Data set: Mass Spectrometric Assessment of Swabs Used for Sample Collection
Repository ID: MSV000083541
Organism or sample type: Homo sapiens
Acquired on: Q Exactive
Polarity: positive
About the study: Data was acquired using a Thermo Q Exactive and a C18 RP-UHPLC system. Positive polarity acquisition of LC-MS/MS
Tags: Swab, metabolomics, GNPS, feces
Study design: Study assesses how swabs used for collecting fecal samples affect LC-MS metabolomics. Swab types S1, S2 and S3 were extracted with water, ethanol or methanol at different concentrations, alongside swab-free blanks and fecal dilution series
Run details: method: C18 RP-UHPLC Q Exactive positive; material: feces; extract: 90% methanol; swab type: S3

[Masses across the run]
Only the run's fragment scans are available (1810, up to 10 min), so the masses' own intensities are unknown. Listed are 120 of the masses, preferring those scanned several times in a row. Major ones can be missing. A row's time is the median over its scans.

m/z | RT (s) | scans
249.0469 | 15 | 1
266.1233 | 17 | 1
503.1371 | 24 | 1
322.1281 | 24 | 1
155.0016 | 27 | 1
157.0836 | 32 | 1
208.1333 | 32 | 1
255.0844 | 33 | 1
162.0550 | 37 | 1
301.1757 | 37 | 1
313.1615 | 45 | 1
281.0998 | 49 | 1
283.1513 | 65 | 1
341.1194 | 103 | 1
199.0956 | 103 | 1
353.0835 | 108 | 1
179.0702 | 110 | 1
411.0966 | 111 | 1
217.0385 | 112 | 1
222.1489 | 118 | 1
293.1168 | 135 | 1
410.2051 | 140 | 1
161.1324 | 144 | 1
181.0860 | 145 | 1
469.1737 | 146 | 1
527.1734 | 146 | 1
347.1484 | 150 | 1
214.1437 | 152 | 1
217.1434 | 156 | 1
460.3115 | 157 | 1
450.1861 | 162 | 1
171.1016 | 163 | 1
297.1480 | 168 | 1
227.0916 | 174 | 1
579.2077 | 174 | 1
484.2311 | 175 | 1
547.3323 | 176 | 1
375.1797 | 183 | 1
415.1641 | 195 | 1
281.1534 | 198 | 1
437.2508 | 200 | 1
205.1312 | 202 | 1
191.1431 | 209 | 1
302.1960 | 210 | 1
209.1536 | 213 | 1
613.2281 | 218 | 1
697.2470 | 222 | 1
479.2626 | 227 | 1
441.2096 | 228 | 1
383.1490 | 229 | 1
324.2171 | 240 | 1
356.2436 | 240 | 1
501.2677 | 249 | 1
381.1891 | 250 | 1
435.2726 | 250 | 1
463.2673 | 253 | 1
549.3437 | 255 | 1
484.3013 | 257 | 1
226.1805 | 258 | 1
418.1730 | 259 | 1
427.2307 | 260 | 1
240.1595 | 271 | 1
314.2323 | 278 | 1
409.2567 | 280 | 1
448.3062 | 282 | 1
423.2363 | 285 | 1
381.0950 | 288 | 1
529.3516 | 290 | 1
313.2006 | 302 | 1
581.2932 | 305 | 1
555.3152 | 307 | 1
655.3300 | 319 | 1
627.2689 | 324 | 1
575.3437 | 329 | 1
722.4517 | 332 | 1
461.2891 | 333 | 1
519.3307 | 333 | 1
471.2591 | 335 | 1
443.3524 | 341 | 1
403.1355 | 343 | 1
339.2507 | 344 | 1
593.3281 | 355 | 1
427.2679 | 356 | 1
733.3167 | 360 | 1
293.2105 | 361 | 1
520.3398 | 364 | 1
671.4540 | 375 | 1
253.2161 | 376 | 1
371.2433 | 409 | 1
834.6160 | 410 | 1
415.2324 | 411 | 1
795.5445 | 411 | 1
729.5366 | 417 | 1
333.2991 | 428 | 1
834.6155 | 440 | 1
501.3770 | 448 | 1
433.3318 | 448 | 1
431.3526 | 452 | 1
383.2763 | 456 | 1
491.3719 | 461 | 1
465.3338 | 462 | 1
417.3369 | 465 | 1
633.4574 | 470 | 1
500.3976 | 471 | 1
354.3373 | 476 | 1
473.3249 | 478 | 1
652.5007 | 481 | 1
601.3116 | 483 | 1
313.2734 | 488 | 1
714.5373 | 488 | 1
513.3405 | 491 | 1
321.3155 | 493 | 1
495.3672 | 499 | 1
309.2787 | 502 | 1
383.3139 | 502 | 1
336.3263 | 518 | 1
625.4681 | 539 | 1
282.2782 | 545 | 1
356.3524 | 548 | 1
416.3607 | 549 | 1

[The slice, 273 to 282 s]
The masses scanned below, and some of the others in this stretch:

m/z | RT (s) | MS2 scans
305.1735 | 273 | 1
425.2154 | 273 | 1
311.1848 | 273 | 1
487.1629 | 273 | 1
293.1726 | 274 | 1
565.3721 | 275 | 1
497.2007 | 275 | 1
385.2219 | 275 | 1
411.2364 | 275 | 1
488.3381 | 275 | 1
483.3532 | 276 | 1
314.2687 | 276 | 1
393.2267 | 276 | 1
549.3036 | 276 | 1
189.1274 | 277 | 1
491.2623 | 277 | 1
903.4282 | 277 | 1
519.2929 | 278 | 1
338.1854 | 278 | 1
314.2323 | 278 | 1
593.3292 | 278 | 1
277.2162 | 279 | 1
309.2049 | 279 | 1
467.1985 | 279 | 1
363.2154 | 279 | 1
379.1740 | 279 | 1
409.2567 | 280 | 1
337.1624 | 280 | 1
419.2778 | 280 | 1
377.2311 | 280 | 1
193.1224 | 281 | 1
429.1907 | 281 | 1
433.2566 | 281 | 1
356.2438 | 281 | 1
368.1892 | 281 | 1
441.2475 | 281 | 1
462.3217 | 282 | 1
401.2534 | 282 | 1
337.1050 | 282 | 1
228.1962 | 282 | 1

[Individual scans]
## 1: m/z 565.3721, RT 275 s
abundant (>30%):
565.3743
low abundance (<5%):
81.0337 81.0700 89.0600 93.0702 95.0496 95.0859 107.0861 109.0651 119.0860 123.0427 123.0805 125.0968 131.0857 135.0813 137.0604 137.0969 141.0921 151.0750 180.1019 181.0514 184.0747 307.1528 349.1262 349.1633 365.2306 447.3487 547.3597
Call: Low-mass fragments fit 137.0969 C9H13O+, 137.0604 C8H9O2+, 131.0857 C10H11+, 123.0805 C8H11O+, 119.0860 C9H11+, 109.0651 C7H9O+, 107.0861 C8H11+, 95.0859 C7H11+, 95.0496 C6H7O+, 93.0702 C7H9+, 89.0600 C4H9O2+, 81.0700 C6H9+, 81.0337 C5H5O+. Often a marker: 89.0600 (polyethylene glycol unit); isomers are possible. No confident formula. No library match.

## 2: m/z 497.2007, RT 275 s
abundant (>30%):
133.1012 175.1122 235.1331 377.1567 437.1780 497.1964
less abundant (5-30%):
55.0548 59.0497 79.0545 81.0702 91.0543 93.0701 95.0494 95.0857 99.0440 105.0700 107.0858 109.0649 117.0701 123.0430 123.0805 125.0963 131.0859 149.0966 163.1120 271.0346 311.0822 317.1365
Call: Neutral losses: C6H12O6 to 317.1365. Low-mass fragments fit 163.1120 C11H15O+, 149.0966 C10H13O+, 131.0859 C10H11+, 123.0805 C8H11O+, 117.0701 C9H9+, 109.0649 C7H9O+, 107.0858 C8H11+, 105.0700 C8H9+, 99.0440 C5H7O2+, 95.0857 C7H11+, 95.0494 C6H7O+, 93.0701 C7H9+, 91.0543 C7H7+, 81.0702 C6H9+, 79.0545 C6H7+, 59.0497 C3H7O+, 55.0548 C4H7+. Often a marker: 91.0543 (benzyl or tropylium); isomers are possible. No confident formula. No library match.

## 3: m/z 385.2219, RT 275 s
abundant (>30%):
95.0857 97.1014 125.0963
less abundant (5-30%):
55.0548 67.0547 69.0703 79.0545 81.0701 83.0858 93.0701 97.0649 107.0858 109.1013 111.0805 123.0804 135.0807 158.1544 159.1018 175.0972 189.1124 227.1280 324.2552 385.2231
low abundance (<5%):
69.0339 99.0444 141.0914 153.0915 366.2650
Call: Tentative composition C20H33O7+. A better scan would help confirm this. (p = 0.81).
Annotated peaks:
- 55.0548 C4H7+
- 67.0547 C5H7+
- 69.0339 C4H5O+
- 69.0703 C5H9+
- 79.0545 C6H7+
- 81.0701 C6H9+
- 83.0858 C6H11+
- 93.0701 C7H9+
- 95.0857 C7H11+
- 97.0649 C6H9O+
- 97.1014 C7H13+
- 99.0444 C5H7O2+
- 107.0858 C8H11+
- 109.1013 C8H13+
- 111.0805 C7H11O+
- 123.0804 C8H11O+
- 135.0807 C9H11O+
- 141.0914 C8H13O2+
- 153.0915 C9H13O2+
- 159.1018 C8H15O3+
- 175.0972 C8H15O4+
- 189.1124 C9H17O4+
- 227.1280 C12H19O4+
- 385.2231 precursor

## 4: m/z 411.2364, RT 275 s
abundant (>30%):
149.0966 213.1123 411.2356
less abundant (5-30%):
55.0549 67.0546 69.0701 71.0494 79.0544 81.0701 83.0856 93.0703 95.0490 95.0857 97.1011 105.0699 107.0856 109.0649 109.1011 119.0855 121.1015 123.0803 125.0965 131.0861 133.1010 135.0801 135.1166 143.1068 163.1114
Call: Low-mass fragments fit 149.0966 C10H13O+, 143.1068 C8H15O2+, 135.1166 C10H15+, 131.0861 C10H11+, 123.0803 C8H11O+, 119.0855 C9H11+, 109.1011 C8H13+, 109.0649 C7H9O+, 107.0856 C8H11+, 105.0699 C8H9+, 97.1011 C7H13+, 95.0857 C7H11+, 95.0490 C6H7O+, 93.0703 C7H9+, 83.0856 C6H11+, 81.0701 C6H9+, 79.0544 C6H7+, 71.0494 C4H7O+, 69.0701 C5H9+, 67.0546 C5H7+, 55.0549 C4H7+. Ranked ion formulas (unconfirmed): C22H35O7+ 0.40. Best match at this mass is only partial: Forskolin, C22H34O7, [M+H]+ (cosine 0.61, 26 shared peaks).

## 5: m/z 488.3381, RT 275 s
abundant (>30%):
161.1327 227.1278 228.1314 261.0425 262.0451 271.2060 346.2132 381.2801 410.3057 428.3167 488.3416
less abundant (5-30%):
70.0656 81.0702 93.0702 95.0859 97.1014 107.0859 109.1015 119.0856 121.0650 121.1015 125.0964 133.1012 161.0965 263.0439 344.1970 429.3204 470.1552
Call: Neutral losses: C2H4O2 to 428.3167. Low-mass fragments fit 161.1327 C12H17+, 121.0650 C8H9O+, 119.0856 C9H11+, 109.1015 C8H13+, 107.0859 C8H11+, 97.1014 C7H13+, 95.0859 C7H11+, 93.0702 C7H9+, 81.0702 C6H9+, 70.0656 C4H8N+. Often a marker: 70.0656 (proline immonium); isomers are possible. No confident formula. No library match.

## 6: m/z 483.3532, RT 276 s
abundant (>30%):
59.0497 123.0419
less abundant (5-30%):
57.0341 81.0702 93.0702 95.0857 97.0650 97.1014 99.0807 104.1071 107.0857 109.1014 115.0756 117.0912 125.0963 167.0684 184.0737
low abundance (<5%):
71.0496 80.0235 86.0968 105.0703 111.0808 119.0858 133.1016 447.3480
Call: [M+H]+ of C24H50O9, probably PPG (8), CC(O)COC(C)COC(C)COC(C)COC(C)COC(C)COC(C)COC(C)CO. (p = 0.79). Class: Organooxygen compounds.
Chance of each structure for C24H50O9 [M+H]+:
- PPG (8), CC(O)COC(C)COC(C)COC(C)COC(C)COC(C)COC(C)COC(C)CO, p=0.79
- not listed, p=0.21
Annotated peaks:
- 57.0341 C3H5O+
- 59.0497 C3H7O+
- 71.0496 C4H7O+
- 81.0702 C6H9+
- 93.0702 C7H9+
- 95.0857 C7H11+
- 97.0650 C6H9O+
- 97.1014 C7H13+
- 99.0807 C6H11O+
- 105.0703 C8H9+
- 107.0857 C8H11+
- 109.1014 C8H13+
- 111.0808 C7H11O+
- 115.0756 C6H11O2+
- 117.0912 C6H13O2+
- 119.0858 C9H11+

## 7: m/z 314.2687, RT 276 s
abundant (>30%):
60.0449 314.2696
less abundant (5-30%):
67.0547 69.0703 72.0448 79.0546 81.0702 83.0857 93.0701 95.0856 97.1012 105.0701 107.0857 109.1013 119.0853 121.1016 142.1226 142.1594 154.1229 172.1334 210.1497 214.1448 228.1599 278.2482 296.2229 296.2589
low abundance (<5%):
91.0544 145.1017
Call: Composition C18H36NO3+; not identified further. (p = 1.00).
Annotated peaks:
- 60.0449 C2H6NO+
- 67.0547 C5H7+
- 69.0703 C5H9+
- 72.0448 C3H6NO+
- 79.0546 C6H7+
- 81.0702 C6H9+
- 83.0857 C6H11+
- 91.0544 C7H7+
- 93.0701 C7H9+
- 95.0856 C7H11+
- 97.1012 C7H13+
- 105.0701 C8H9+
- 107.0857 C8H11+
- 109.1013 C8H13+
- 119.0853 C9H11+
- 142.1226 C8H16NO+
- 142.1594 C9H20N+
- 145.1017 C11H13+
- 154.1229 C9H16NO+
- 172.1334 C9H18NO2+
- 214.1448 C11H20NO3+
- 228.1599 C12H22NO3+ (C6H14 lost)
- 278.2482 C18H32NO+ (2 H2O lost)
- 296.2589 C18H34NO2+ (H2O lost)
- 314.2696 precursor

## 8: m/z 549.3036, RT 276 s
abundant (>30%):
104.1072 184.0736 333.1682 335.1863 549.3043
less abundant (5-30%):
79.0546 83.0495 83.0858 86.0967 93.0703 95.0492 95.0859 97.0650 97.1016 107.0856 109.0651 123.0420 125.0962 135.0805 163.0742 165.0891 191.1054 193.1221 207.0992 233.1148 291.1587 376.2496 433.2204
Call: Low-mass fragments fit 135.0805 C9H11O+, 109.0651 C7H9O+, 107.0856 C8H11+, 104.1072 C5H14NO+, 97.1016 C7H13+, 97.0650 C6H9O+, 95.0859 C7H11+, 95.0492 C6H7O+, 93.0703 C7H9+, 86.0967 C5H12N+, 83.0858 C6H11+, 83.0495 C5H7O+, 79.0546 C6H7+. Often a marker: 104.1072 (choline); isomers are possible. No confident formula. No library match.

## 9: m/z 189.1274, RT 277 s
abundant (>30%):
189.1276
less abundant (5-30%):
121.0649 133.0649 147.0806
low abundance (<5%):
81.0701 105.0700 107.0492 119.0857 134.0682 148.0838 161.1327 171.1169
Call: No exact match. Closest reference: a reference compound, Cc1ccc2c(c1)C1(C(C)C)CCC2(C)OO1 ([M+H-H2O]+ 215.1430), shifted by -26.0157 (-C2H2). That gives C13H17O+. The formula is firmer than the structure.
Annotated peaks:
- 81.0701 C6H9+
- 105.0700 C8H9+ (C5H8O lost)
- 119.0857 C9H11+ (C4H6O lost)
- 121.0649 C8H9O+ (C5H8 lost)
- 133.0649 C9H9O+ (C4H8 lost)
- 147.0806 C10H11O+ (C3H6 lost)
- 161.1327 C12H17+ (CO lost)
- 171.1169 C13H15+ (H2O lost)
- 189.1276 precursor

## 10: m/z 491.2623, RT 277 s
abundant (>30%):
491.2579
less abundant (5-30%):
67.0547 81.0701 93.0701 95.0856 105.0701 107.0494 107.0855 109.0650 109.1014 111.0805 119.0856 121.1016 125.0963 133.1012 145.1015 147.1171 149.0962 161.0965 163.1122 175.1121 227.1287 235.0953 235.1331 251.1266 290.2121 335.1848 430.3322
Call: Low-mass fragments fit 163.1122 C11H15O+, 149.0962 C10H13O+, 147.1171 C11H15+, 145.1015 C11H13+, 119.0856 C9H11+, 111.0805 C7H11O+, 109.1014 C8H13+, 109.0650 C7H9O+, 107.0855 C8H11+, 107.0494 C7H7O+, 105.0701 C8H9+, 95.0856 C7H11+, 93.0701 C7H9+, 81.0701 C6H9+, 67.0547 C5H7+. Ranked ion formulas (unconfirmed): C27H39O8+ 0.12; C25H40NaO8+ 0.11. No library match. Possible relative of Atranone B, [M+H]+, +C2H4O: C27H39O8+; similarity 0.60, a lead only.

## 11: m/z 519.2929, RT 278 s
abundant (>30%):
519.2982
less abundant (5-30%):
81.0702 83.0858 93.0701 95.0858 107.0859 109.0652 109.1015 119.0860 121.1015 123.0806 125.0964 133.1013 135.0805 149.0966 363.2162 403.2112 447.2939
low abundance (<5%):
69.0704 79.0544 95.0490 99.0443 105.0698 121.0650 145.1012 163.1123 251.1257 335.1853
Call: Low-mass fragments fit 163.1123 C11H15O+, 149.0966 C10H13O+, 145.1012 C11H13+, 135.0805 C9H11O+, 123.0806 C8H11O+, 121.0650 C8H9O+, 119.0860 C9H11+, 109.1015 C8H13+, 109.0652 C7H9O+, 107.0859 C8H11+, 105.0698 C8H9+, 99.0443 C5H7O2+, 95.0858 C7H11+, 95.0490 C6H7O+, 93.0701 C7H9+, 83.0858 C6H11+, 81.0702 C6H9+, 79.0544 C6H7+, 69.0704 C5H9+. Ranked ion formulas (unconfirmed): C27H44NaO8+ 0.28. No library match.

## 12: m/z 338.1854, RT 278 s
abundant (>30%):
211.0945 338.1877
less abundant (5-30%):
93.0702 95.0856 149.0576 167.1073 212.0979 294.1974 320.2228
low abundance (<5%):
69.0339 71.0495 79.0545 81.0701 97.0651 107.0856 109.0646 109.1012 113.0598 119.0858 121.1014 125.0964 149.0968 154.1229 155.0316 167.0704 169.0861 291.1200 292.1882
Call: Low-mass fragments fit 167.1073 C10H15O2+, 154.1229 C9H16NO+, 149.0968 C10H13O+, 119.0858 C9H11+, 113.0598 C6H9O2+, 109.1012 C8H13+, 109.0646 C7H9O+, 107.0856 C8H11+, 97.0651 C6H9O+, 95.0856 C7H11+, 93.0702 C7H9+, 81.0701 C6H9+, 79.0545 C6H7+, 71.0495 C4H7O+, 69.0339 C4H5O+. No confident formula. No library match.

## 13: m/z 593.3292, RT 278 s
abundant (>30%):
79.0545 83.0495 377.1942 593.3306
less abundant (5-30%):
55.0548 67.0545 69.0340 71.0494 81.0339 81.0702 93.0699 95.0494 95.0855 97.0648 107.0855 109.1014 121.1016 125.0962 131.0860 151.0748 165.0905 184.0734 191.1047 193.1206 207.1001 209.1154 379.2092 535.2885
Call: Low-mass fragments fit 131.0860 C10H11+, 109.1014 C8H13+, 107.0855 C8H11+, 97.0648 C6H9O+, 95.0855 C7H11+, 95.0494 C6H7O+, 93.0699 C7H9+, 83.0495 C5H7O+, 81.0702 C6H9+, 81.0339 C5H5O+, 79.0545 C6H7+, 71.0494 C4H7O+, 69.0340 C4H5O+, 67.0545 C5H7+, 55.0548 C4H7+. Ranked ion formulas (unconfirmed): C30H50NaO10+ 0.10. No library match.

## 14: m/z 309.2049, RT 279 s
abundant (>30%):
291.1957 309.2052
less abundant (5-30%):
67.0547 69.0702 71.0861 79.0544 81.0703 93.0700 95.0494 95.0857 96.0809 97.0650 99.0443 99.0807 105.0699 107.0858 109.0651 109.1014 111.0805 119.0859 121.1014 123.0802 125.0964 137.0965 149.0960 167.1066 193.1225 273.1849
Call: Tentative composition C18H29O4+. (p = 0.80).
Annotated peaks:
- 67.0547 C5H7+
- 69.0702 C5H9+
- 71.0861 C5H11+
- 79.0544 C6H7+
- 81.0703 C6H9+
- 93.0700 C7H9+
- 95.0494 C6H7O+
- 95.0857 C7H11+
- 97.0650 C6H9O+
- 99.0443 C5H7O2+
- 99.0807 C6H11O+
- 105.0699 C8H9+
- 107.0858 C8H11+
- 109.0651 C7H9O+
- 109.1014 C8H13+
- 111.0805 C7H11O+
- 119.0859 C9H11+
- 123.0802 C8H11O+
- 137.0965 C9H13O+
- 149.0960 C10H13O+
- 167.1066 C10H15O2+
- 193.1225 C12H17O2+
- 273.1849 C18H25O2+ (2 H2O lost)
- 291.1957 C18H27O3+ (H2O lost)
- 309.2052 precursor

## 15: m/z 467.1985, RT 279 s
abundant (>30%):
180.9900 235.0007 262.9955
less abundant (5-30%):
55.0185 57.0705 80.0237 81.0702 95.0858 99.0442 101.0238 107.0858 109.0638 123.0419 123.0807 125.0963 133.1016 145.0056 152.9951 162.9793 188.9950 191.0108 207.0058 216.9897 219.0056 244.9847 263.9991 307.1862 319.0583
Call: Low-mass fragments fit 123.0807 C8H11O+, 107.0858 C8H11+, 101.0238 C4H5O3+, 99.0442 C5H7O2+, 95.0858 C7H11+, 81.0702 C6H9+, 57.0705 C4H9+, 55.0185 C3H3O+. No confident formula. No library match.

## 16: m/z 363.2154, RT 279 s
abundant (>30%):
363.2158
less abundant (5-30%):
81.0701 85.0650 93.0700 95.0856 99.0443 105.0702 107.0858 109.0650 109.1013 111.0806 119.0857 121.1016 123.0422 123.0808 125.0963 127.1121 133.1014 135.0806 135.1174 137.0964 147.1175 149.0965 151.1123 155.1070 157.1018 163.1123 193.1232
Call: Tentative composition C21H31O5+. (p = 0.74).
Annotated peaks:
- 81.0701 C6H9+
- 85.0650 C5H9O+
- 93.0700 C7H9+
- 95.0856 C7H11+
- 99.0443 C5H7O2+
- 105.0702 C8H9+
- 107.0858 C8H11+
- 109.0650 C7H9O+
- 109.1013 C8H13+
- 111.0806 C7H11O+
- 119.0857 C9H11+
- 123.0808 C8H11O+
- 127.1121 C8H15O+
- 135.0806 C9H11O+
- 135.1174 C10H15+
- 137.0964 C9H13O+
- 147.1175 C11H15+
- 149.0965 C10H13O+
- 151.1123 C10H15O+
- 155.1070 C9H15O2+
- 157.1018 C12H13+
- 163.1123 C11H15O+
- 193.1232 C12H17O2+
- 363.2158 precursor

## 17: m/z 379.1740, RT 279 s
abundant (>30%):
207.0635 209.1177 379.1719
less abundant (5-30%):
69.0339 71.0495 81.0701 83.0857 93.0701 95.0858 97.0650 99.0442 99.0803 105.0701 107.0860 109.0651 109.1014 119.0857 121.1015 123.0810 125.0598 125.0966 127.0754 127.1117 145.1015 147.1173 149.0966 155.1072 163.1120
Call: Tentative composition C18H28NaO7+. Another ion of the same compound would help confirm this. (p = 0.76).
Annotated peaks:
- 69.0339 C4H5O+
- 71.0495 C4H7O+
- 81.0701 C6H9+
- 83.0857 C6H11+
- 93.0701 C7H9+
- 95.0858 C7H11+
- 97.0650 C6H9O+
- 99.0442 C5H7O2+
- 99.0803 C6H11O+
- 105.0701 C8H9+
- 107.0860 C8H11+
- 109.0651 C7H9O+
- 109.1014 C8H13+
- 119.0857 C9H11+
- 123.0810 C8H11O+
- 125.0598 C7H9O2+
- 127.0754 C7H11O2+
- 127.1117 C8H15O+
- 145.1015 C11H13+
- 147.1173 C11H15+
- 149.0966 C10H13O+
- 155.1072 C9H15O2+
- 163.1120 C11H15O+
- 207.0635 C9H12NaO4+
- 209.1177 C12H17O3+
- 379.1719 precursor

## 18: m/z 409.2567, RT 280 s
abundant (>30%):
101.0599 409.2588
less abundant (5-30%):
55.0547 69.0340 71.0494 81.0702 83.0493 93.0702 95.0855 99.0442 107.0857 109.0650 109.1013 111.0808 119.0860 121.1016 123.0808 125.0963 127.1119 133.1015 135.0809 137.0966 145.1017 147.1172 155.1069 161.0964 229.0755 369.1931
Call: Low-mass fragments fit 155.1069 C9H15O2+, 147.1172 C11H15+, 145.1017 C11H13+, 137.0966 C9H13O+, 135.0809 C9H11O+, 127.1119 C8H15O+, 123.0808 C8H11O+, 119.0860 C9H11+, 111.0808 C7H11O+, 109.1013 C8H13+, 109.0650 C7H9O+, 107.0857 C8H11+, 101.0599 C5H9O2+, 99.0442 C5H7O2+, 95.0855 C7H11+, 93.0702 C7H9+, 83.0493 C5H7O+, 81.0702 C6H9+, 71.0494 C4H7O+, 69.0340 C4H5O+, 55.0547 C4H7+. No confident formula. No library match.

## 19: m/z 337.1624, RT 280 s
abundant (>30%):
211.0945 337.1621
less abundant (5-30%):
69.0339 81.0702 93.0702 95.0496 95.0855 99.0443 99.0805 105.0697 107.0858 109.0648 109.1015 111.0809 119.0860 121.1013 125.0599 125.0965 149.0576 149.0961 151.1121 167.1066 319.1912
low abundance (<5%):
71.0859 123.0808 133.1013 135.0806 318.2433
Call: Likely formula C16H26O6 ([M+Na]+, ion C16H26NaO6+). (p = 0.84).
Annotated peaks:
- 69.0339 C4H5O+
- 71.0859 C5H11+
- 81.0702 C6H9+
- 93.0702 C7H9+
- 95.0496 C6H7O+
- 95.0855 C7H11+
- 99.0443 C5H7O2+
- 99.0805 C6H11O+
- 105.0697 C8H9+
- 107.0858 C8H11+
- 109.0648 C7H9O+
- 109.1015 C8H13+
- 111.0809 C7H11O+
- 119.0860 C9H11+
- 123.0808 C8H11O+
- 125.0599 C7H9O2+
- 135.0806 C9H11O+
- 149.0576 C7H10NaO2+
- 149.0961 C10H13O+
- 151.1121 C10H15O+
- 167.1066 C10H15O2+
- 211.0945 C9H16NaO4+
- 337.1621 precursor

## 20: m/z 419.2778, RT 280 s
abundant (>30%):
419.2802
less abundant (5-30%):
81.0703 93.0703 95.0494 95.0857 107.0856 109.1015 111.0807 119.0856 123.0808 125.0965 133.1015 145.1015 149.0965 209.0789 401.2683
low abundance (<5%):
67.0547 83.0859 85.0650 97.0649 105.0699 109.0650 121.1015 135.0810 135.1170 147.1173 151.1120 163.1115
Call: Neutral losses: H2O to 401.2683. Ranked ion formulas (unconfirmed): C25H39O5+ 0.86. If C25H39O5+: assigned ions: 401.2683 C25H37O4+, 163.1115 C11H15O+, 151.1120 C10H15O+, 149.0965 C10H13O+, 147.1173 C11H15+, 145.1015 C11H13+, 135.1170 C10H15+, 135.0810 C9H11O+, 123.0808 C8H11O+, 119.0856 C9H11+, 111.0807 C7H11O+, 109.1015 C8H13+, 109.0650 C7H9O+, 107.0856 C8H11+, 105.0699 C8H9+, 97.0649 C6H9O+, 95.0857 C7H11+, 95.0494 C6H7O+, 93.0703 C7H9+, 85.0650 C5H9O+, 83.0859 C6H11+, 81.0703 C6H9+, 67.0547 C5H7+. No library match. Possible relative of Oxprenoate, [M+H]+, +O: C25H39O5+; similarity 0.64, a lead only.

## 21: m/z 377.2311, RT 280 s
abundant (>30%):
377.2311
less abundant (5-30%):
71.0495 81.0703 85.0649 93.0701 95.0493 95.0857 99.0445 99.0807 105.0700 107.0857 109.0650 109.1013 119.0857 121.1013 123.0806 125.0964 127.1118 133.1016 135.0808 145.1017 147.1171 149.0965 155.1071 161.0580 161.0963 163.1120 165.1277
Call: Tentative composition C22H33O5+. (p = 0.84).
Annotated peaks:
- 71.0495 C4H7O+
- 81.0703 C6H9+
- 85.0649 C5H9O+
- 93.0701 C7H9+
- 95.0493 C6H7O+
- 95.0857 C7H11+
- 99.0445 C5H7O2+
- 99.0807 C6H11O+
- 105.0700 C8H9+
- 107.0857 C8H11+
- 109.0650 C7H9O+
- 109.1013 C8H13+
- 119.0857 C9H11+
- 123.0806 C8H11O+
- 127.1118 C8H15O+
- 135.0808 C9H11O+
- 145.1017 C11H13+
- 147.1171 C11H15+
- 149.0965 C10H13O+
- 155.1071 C9H15O2+
- 161.0963 C11H13O+
- 163.1120 C11H15O+
- 165.1277 C11H17O+
- 377.2311 precursor

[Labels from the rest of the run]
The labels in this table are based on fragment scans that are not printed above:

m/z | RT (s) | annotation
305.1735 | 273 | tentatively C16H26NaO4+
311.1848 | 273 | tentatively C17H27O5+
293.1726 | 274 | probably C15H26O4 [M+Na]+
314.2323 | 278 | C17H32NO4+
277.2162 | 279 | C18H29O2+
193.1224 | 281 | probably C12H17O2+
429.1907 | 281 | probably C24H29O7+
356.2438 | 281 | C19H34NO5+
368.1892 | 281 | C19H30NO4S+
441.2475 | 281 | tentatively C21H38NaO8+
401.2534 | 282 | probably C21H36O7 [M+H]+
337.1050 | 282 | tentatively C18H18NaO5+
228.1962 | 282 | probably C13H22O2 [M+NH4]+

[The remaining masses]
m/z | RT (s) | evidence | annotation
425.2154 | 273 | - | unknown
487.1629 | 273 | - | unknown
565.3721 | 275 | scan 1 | unknown
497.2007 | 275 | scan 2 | unknown
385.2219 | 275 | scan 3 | tentatively C20H33O7+
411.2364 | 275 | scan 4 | unknown
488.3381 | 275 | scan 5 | unknown
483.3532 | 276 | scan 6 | likely PPG (8), C24H50O9 [M+H]+, usually a lab contaminant
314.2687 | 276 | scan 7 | C18H36NO3+
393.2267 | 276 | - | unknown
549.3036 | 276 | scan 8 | unknown
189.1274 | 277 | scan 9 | C13H17O+
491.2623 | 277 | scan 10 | unknown
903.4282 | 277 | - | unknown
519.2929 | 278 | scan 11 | unknown
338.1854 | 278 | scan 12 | unknown
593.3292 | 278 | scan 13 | unknown
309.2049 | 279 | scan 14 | tentatively C18H29O4+
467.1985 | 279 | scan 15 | unknown
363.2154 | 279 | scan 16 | tentatively C21H31O5+
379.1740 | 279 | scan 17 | tentatively C18H28NaO7+
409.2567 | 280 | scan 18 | unknown
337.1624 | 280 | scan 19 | probably C16H26O6 [M+Na]+
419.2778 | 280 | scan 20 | unknown
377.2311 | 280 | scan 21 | tentatively C22H33O5+
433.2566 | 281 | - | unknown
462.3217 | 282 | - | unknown